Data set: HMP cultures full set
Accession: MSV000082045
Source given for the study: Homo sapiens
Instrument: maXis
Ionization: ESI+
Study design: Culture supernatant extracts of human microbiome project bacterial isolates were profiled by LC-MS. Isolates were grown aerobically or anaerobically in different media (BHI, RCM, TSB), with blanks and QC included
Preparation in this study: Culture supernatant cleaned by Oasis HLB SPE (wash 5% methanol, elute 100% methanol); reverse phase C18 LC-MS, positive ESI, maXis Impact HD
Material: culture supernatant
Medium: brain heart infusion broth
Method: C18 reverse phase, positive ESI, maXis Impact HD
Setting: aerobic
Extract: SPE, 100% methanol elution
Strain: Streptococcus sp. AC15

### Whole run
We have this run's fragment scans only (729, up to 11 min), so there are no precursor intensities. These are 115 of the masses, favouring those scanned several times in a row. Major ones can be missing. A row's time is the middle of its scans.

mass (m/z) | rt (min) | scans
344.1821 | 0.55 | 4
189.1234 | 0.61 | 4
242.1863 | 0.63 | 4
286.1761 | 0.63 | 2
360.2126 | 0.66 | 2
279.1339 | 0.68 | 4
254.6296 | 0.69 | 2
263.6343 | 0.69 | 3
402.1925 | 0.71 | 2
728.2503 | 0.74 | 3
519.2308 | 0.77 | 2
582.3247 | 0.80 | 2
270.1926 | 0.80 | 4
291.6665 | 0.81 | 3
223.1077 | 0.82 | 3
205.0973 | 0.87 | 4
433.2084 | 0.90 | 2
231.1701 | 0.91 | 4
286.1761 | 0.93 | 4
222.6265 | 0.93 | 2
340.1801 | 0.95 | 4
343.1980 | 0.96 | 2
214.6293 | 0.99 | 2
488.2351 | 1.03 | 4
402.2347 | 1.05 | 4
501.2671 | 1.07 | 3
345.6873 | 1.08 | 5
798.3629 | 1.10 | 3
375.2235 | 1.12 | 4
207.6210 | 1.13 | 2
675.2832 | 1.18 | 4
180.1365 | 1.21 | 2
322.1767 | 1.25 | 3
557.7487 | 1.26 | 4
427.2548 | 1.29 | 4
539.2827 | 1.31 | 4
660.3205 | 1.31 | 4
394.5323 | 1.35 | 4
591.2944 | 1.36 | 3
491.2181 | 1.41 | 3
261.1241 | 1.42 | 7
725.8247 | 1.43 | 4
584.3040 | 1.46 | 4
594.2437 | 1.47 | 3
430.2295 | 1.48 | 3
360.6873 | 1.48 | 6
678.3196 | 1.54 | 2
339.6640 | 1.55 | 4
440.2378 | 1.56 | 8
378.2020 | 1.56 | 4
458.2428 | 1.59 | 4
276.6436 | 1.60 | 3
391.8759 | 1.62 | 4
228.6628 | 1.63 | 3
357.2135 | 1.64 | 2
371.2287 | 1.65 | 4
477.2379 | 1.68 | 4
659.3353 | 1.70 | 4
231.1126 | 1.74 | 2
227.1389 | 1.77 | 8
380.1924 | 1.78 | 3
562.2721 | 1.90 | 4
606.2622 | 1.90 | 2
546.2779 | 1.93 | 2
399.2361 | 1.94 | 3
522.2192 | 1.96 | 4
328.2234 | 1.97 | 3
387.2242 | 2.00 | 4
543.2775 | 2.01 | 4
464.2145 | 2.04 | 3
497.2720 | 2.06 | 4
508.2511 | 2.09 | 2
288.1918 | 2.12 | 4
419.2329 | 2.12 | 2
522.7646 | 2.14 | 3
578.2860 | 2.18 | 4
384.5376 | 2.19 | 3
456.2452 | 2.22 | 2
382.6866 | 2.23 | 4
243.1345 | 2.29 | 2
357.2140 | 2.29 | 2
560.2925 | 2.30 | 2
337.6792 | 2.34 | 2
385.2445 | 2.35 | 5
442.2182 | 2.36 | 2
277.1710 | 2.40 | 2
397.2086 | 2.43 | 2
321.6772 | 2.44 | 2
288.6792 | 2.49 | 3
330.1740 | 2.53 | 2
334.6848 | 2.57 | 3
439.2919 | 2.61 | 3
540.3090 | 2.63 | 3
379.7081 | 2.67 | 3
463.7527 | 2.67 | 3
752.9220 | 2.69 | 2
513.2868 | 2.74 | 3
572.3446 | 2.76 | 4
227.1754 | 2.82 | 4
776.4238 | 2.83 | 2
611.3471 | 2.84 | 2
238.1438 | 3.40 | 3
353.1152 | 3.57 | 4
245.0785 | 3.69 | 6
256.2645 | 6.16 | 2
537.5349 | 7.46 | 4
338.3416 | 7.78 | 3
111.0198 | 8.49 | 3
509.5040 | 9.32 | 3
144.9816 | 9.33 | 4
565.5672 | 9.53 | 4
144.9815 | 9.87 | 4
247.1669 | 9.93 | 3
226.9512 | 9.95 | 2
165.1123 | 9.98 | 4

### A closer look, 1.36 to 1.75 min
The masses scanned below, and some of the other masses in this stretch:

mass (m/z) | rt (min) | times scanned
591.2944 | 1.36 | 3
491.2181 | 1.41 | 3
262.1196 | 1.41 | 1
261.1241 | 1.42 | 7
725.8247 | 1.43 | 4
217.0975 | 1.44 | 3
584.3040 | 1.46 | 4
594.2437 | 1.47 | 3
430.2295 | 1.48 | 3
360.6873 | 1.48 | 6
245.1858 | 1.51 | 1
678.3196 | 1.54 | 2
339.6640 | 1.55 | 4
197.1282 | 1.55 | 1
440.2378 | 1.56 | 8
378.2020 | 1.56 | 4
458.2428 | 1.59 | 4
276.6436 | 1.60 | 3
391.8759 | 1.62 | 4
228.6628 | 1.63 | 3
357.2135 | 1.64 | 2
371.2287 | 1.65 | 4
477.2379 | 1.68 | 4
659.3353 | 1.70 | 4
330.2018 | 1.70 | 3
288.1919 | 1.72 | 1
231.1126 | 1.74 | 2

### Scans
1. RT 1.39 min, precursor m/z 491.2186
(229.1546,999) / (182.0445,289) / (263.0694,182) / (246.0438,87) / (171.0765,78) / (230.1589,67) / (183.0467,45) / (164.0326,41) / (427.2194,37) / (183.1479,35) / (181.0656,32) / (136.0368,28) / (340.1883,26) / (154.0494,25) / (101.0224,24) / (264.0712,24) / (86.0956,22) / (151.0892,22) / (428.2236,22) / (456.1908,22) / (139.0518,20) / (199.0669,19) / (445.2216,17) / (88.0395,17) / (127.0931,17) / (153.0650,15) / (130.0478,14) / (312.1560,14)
Likely formula C20H34N4O8S ([M+H]+, ion C20H35N4O8S+).
Annotated peaks:
171.0765: C7H11N2O3+
182.0445: C8H8NO4+
229.1546: C11H21N2O3+
246.0438: C9H12NO5S+

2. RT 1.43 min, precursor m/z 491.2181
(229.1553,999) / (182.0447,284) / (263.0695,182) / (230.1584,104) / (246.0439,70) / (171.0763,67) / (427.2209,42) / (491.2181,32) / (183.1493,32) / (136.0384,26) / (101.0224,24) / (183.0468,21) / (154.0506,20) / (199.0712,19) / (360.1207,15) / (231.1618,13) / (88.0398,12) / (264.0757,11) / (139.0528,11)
Likely formula C20H34N4O8S ([M+H]+, ion C20H35N4O8S+). Likely class: Polypeptides.
Annotated peaks:
171.0763: C7H11N2O3+
182.0447: C8H8NO4+
229.1553: C11H21N2O3+
246.0439: C9H12NO5S+
491.2181: precursor

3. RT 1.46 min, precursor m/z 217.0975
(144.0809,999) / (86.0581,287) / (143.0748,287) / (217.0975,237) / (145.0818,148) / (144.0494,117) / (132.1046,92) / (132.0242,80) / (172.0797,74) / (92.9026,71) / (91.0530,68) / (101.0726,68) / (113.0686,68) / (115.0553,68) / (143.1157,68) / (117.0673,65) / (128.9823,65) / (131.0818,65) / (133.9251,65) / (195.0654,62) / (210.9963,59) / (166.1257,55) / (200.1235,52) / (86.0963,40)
Likely formula C12H12N2O2 ([M+H]+, ion C12H13N2O2+).
Annotated peaks:
91.0530: C7H7+
144.0809: C10H10N+ (loss of C2H3NO2)
217.0975: precursor

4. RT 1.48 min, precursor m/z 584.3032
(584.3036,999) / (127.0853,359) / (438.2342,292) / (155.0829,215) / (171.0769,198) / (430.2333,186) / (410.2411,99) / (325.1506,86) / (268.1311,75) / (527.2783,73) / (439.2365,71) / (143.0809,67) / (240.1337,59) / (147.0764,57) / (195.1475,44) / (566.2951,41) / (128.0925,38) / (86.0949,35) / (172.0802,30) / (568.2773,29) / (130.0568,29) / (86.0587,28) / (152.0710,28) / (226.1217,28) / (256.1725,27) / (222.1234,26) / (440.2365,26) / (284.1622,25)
Likely formula C25H41N7O9 ([M+H]+, ion C25H42N7O9+). Likely class: Polypeptides.
Annotated peaks:
86.0949: C5H12N+
127.0853: C6H11N2O+
143.0809: C6H11N2O2+
147.0764: C5H11N2O3+
152.0710: C8H10NO2+
171.0769: C7H11N2O3+
222.1234: C11H16N3O2+
226.1217: C15H16NO+
240.1337: C11H18N3O3+
430.2333: C23H32N3O5+
438.2342: C20H32N5O6+
527.2783: C23H39N6O8+ (loss of C2H3NO)
566.2951: C25H40N7O8+ (loss of H2O)
584.3036: precursor

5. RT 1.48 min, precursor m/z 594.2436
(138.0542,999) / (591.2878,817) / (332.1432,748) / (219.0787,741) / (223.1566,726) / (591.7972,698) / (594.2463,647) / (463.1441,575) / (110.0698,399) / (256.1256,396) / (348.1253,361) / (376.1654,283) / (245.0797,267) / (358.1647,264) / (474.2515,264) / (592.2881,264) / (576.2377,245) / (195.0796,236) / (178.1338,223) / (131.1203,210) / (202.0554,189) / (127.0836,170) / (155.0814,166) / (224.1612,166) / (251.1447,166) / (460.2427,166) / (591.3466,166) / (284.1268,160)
Likely formula C23H39N5O11S ([M+H]+, ion C23H40N5O11S+).
Annotated peaks:
110.0698: C5H8N3+
138.0542: C7H8NO2+
155.0814: C7H11N2O2+
178.1338: C10H16N3+
223.1566: C8H23N4OS+
251.1447: C15H23OS+
256.1256: C6H18N5O6+
332.1432: C13H22N3O7+
594.2463: precursor

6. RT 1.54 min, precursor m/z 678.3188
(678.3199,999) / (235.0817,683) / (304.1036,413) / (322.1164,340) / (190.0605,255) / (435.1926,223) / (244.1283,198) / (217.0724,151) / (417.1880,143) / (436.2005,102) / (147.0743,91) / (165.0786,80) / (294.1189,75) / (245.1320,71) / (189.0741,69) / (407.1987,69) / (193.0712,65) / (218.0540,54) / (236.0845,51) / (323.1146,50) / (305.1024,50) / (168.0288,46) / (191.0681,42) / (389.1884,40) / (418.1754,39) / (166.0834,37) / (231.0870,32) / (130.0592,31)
Ion formula probably C29H44N9O10+.
Annotated peaks:
165.0786: C9H11NO2+•
190.0605: C9H8N3O2+
191.0681: C7H7N6O+
217.0724: C10H9N4O2+
678.3199: precursor

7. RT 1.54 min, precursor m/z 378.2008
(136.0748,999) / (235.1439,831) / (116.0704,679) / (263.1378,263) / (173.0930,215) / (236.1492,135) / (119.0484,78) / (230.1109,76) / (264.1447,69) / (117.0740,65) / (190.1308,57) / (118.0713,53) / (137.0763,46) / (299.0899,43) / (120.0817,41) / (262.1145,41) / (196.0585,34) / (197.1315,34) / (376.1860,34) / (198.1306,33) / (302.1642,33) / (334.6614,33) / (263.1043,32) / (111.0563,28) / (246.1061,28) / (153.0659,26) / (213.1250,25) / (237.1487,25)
Tentatively Tyr-Val-Pro, CC(C)C(NC(=O)C(N)Cc1ccc(O)cc1)C(=O)N1CCCC1C(=O)O or a related isomer (C19H27N3O5, [M+H]+).
Annotated peaks:
116.0704: C5H10NO2+
119.0484: C8H7O+
136.0748: C8H10NO+
173.0930: C10H11N3+•
235.1439: C13H19N2O2+
263.1378: C14H19N2O3+

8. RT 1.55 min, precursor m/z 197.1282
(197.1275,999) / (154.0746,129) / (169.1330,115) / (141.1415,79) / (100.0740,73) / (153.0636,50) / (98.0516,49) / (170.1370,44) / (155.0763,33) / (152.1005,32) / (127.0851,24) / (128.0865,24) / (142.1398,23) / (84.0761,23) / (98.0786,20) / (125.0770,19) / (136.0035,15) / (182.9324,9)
Likely formula C10H16N2O2 ([M+H]+, ion C10H17N2O2+).

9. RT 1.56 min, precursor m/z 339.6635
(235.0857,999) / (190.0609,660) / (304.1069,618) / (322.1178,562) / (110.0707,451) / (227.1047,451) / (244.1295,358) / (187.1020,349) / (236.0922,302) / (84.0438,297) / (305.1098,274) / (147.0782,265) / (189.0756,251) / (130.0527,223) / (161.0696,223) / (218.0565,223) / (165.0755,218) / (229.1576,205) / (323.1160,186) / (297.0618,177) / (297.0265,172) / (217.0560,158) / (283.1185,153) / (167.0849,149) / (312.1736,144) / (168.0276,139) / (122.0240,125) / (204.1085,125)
Low-mass fragments fit 84.0438 C4H6NO+.

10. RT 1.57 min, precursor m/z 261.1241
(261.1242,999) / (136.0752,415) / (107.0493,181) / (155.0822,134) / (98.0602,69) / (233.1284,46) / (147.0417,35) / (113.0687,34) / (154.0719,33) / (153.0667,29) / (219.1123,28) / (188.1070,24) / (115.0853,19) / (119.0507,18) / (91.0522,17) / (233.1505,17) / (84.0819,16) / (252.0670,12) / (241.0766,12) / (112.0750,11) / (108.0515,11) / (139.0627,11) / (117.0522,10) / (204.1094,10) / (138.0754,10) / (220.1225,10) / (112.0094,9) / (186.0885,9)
[M+H]+ of C14H16N2O3. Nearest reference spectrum cyclo(tyrosyl-prolyl), O=C1C(Cc2ccc(O)cc2)N=C(O)C2CCCN12; the fit is partial, so an isomer is as likely.
Annotated peaks:
98.0602: C5H8NO+
107.0493: C7H7O+
136.0752: C8H10NO+
155.0822: C7H11N2O2+
188.1070: C12H14NO+ (loss of C2H3NO2)
233.1284: C13H17N2O2+ (loss of CO)
261.1242: precursor

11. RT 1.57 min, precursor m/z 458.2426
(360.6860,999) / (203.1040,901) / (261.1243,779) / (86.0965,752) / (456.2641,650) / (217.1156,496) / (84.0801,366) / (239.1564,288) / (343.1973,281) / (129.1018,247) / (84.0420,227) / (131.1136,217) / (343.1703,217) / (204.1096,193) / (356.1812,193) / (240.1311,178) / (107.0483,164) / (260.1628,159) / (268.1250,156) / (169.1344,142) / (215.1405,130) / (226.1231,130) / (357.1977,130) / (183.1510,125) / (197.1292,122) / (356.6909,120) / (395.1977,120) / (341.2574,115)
Low-mass fragments fit 86.0965 C5H12N+, 84.0801 C5H10N+.

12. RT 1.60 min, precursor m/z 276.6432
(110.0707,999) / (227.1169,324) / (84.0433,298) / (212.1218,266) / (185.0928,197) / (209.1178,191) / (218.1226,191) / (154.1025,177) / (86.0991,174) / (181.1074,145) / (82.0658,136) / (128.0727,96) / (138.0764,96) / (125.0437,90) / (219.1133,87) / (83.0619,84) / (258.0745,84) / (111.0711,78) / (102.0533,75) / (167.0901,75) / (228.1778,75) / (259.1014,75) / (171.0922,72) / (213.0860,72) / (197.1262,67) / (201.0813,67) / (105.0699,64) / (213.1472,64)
No confident match or formula.

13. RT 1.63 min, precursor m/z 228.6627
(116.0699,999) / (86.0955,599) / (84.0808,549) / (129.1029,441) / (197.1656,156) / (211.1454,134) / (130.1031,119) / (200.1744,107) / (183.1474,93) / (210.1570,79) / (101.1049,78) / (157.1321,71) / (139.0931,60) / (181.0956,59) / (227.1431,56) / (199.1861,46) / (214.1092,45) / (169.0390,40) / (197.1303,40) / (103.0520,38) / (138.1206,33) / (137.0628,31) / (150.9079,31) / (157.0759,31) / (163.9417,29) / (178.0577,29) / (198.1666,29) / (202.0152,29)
Unknown.

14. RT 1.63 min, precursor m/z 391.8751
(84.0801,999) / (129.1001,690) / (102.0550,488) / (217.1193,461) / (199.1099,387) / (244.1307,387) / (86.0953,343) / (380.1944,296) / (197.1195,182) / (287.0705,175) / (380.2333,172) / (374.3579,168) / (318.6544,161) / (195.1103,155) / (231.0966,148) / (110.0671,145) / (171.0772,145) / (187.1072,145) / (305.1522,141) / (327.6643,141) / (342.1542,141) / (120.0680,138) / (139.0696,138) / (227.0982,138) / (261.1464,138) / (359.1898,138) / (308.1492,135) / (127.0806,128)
Low-mass fragments fit 102.0550 C4H8NO2+, 86.0953 C5H12N+, 84.0801 C5H10N+.

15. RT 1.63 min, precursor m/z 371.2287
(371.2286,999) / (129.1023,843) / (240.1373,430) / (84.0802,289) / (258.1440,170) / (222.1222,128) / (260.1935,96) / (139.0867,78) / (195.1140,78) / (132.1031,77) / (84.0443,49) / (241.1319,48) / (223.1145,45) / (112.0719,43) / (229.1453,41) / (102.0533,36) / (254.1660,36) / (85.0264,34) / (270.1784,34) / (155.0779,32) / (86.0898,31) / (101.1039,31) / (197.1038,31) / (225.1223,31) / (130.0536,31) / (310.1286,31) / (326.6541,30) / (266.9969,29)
Ion formula C17H31N4O5+; adduct and structure open.
Ranked candidates:
6% Glu-Lys-Leu, CC(C)CC(NC(=O)C(CCCCN)NC(=O)C(N)CCC(=O)O)C(=O)O as [M+H-H2O]+
4% CC(C)CC(NC(=O)C(CCCCN)NC(=O)C1CCC(=O)N1)C(=O)O as [M+H]+ (in silico)
4% Glu-Lys-Ile, CCC(C)C(NC(=O)C(CCCCN)NC(=O)C(N)CCC(=O)O)C(=O)O as [M+H-H2O]+
86% something else
Annotated peaks:
84.0443: C4H6NO+
84.0802: C5H10N+
129.1023: C6H13N2O+
139.0867: C7H11N2O+
222.1222: C11H16N3O2+
240.1373: C16H18NO+
241.1319: C15H17N2O+
254.1660: C16H20N3+
258.1440: C11H20N3O4+
270.1784: C13H24N3O3+
371.2286: precursor

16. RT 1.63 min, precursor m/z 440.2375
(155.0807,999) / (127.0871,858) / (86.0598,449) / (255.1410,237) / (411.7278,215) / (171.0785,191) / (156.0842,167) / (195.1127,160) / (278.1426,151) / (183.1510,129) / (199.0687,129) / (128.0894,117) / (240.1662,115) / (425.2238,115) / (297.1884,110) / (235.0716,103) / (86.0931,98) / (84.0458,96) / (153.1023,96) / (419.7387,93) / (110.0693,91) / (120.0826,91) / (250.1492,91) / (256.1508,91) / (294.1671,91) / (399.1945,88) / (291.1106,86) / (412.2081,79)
Low-mass fragments fit 127.0871 C6H11N2O+, 86.0598 C4H8NO+.

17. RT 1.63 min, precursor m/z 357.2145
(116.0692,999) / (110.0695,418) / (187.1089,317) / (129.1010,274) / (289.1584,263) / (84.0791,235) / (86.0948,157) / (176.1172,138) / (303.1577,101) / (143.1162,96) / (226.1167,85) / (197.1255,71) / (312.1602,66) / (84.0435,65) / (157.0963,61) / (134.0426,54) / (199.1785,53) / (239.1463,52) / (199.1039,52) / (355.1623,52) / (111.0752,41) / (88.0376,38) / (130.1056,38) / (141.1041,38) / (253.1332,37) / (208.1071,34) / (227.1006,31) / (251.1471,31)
Likely formula C16H28N4O5 ([M+H]+, ion C16H29N4O5+).
Annotated peaks:
84.0435: C4H6NO+
129.1010: C6H13N2O+
157.0963: C7H13N2O2+
176.1172: C10H14N3+
187.1089: C11H13N3+•
199.1039: C4H15N4O5+
199.1785: C11H23N2O+
226.1167: C10H16N3O3+
303.1577: C16H21N3O3+•

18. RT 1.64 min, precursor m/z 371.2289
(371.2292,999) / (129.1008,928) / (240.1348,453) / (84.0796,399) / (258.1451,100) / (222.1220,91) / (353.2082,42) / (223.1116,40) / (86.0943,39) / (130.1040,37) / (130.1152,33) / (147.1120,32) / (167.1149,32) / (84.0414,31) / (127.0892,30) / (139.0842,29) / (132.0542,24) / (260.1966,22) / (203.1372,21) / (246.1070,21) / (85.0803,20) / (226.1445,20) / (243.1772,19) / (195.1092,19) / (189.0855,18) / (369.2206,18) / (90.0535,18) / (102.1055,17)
Ion formula C17H31N4O5+; adduct and structure open.
Ranked candidates:
6% Glu-Lys-Leu, CC(C)CC(NC(=O)C(CCCCN)NC(=O)C(N)CCC(=O)O)C(=O)O as [M+H-H2O]+
4% CC(C)CC(NC(=O)C(CCCCN)NC(=O)C1CCC(=O)N1)C(=O)O as [M+H]+ (in silico)
4% Glu-Lys-Ile, CCC(C)C(NC(=O)C(CCCCN)NC(=O)C(N)CCC(=O)O)C(=O)O as [M+H-H2O]+
86% something else
Annotated peaks:
84.0796: C5H10N+
129.1008: C6H13N2O+
222.1220: C11H16N3O2+
258.1451: C11H20N3O4+
371.2292: precursor

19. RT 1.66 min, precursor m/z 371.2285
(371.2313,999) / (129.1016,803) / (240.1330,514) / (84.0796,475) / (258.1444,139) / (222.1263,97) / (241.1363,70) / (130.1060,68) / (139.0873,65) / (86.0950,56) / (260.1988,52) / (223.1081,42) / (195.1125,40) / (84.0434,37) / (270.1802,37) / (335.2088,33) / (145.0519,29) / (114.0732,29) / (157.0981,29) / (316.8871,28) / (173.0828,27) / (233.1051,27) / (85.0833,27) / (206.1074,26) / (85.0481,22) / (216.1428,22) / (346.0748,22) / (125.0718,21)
Low-mass fragments fit 139.0873 C7H11N2O+, 86.0950 C5H12N+, 84.0796 C5H10N+. Formula candidates: C17H31N4O5+ 0.12.

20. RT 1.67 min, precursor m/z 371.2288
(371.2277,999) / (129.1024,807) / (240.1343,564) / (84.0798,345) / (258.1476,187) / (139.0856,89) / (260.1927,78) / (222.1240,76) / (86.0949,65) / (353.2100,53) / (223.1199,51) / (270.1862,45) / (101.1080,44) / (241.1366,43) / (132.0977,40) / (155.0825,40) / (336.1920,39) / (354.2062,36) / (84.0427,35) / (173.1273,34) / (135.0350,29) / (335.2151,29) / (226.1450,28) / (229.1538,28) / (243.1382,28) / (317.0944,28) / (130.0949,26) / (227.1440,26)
Ion formula C17H31N4O5+; adduct and structure open.
Ranked candidates:
6% Glu-Lys-Leu, CC(C)CC(NC(=O)C(CCCCN)NC(=O)C(N)CCC(=O)O)C(=O)O as [M+H-H2O]+
4% CC(C)CC(NC(=O)C(CCCCN)NC(=O)C1CCC(=O)N1)C(=O)O as [M+H]+ (in silico)
4% Glu-Lys-Ile, CCC(C)C(NC(=O)C(CCCCN)NC(=O)C(N)CCC(=O)O)C(=O)O as [M+H-H2O]+
86% something else
Annotated peaks:
84.0798: C5H10N+
101.1080: C5H13N2+
129.1024: C6H13N2O+
139.0856: C7H11N2O+
173.1273: C8H17N2O2+
222.1240: C11H16N3O2+
240.1343: C11H18N3O3+
258.1476: C16H20NO2+
336.1920: C17H26N3O4+ (loss of H2O + NH3)
371.2277: precursor

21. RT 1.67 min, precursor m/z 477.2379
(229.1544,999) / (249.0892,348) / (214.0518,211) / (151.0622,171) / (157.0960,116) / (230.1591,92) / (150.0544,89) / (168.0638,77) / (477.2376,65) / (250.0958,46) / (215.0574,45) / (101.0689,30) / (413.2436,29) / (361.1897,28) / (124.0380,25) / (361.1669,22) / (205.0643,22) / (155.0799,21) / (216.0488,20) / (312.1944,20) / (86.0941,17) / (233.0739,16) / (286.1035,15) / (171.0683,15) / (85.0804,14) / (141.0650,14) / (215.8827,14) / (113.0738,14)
Ion formula C20H37N4O7S+; adduct and structure open.
Annotated peaks:
150.0544: C8H8NO2+
157.0960: C7H13N2O2+
214.0518: C9H12NO3S+
229.1544: C11H21N2O3+
250.0958: C15H12N3O+
477.2376: precursor

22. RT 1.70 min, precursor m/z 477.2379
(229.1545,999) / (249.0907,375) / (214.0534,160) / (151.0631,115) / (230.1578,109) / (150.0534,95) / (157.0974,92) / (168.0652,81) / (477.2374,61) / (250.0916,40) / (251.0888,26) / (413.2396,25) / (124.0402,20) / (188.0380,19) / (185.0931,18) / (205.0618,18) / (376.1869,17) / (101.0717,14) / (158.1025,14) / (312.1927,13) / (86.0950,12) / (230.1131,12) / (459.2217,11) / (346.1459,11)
Ion formula C20H37N4O7S+; adduct and structure open. Likely class: Polypeptides.
Annotated peaks:
151.0631: C8H9NO2+•
157.0974: C7H13N2O2+
168.0652: C8H10NO3+
214.0534: C9H12NO3S+
229.1545: C11H21N2O3+
477.2374: precursor

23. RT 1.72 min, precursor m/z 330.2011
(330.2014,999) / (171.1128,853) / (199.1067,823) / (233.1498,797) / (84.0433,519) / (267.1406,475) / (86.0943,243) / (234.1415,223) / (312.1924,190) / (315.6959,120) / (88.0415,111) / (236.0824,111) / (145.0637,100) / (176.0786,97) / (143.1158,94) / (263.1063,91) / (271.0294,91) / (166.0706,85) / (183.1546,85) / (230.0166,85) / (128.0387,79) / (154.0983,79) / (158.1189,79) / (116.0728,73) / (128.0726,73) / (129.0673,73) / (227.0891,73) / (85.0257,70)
Ion formula probably C15H28N3O5+.
Annotated peaks:
84.0433: C4H6NO+
145.0637: C10H9O+
166.0706: C5H12NO5+
171.1128: C8H15N2O2+
199.1067: C9H15N2O3+
233.1498: C10H21N2O4+ (loss of C5H7NO)
312.1924: C15H26N3O4+ (loss of H2O)
330.2014: precursor

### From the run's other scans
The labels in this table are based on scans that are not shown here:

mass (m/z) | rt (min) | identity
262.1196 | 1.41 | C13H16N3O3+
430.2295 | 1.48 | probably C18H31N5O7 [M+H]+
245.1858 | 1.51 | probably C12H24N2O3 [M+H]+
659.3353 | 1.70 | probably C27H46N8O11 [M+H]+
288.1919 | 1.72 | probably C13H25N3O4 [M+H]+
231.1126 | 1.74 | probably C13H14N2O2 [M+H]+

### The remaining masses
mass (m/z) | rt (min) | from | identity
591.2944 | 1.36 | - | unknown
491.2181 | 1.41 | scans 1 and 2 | probably C20H34N4O8S [M+H]+
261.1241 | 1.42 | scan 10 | tentatively cyclo(tyrosyl-prolyl) or an isomer, C14H16N2O3 [M+H]+
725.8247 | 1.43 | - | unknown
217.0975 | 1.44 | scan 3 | probably C12H12N2O2 [M+H]+
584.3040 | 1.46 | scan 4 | probably C25H41N7O9 [M+H]+
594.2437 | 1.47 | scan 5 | probably C23H39N5O11S [M+H]+
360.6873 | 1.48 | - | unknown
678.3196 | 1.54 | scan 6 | tentatively C29H44N9O10+
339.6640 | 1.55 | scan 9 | unknown
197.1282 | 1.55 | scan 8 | probably C10H16N2O2 [M+H]+
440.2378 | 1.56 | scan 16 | unknown
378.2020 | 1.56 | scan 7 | tentatively Tyr-Val-Pro or an isomer, C19H27N3O5 [M+H]+
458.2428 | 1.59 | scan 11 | unknown
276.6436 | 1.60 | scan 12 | unknown
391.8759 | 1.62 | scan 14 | unknown
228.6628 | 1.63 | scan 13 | unknown
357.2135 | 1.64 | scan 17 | probably C16H28N4O5 [M+H]+
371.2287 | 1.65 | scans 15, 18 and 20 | C17H31N4O5+
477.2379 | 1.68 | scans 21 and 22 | C20H37N4O7S+
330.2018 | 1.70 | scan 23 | tentatively C15H28N3O5+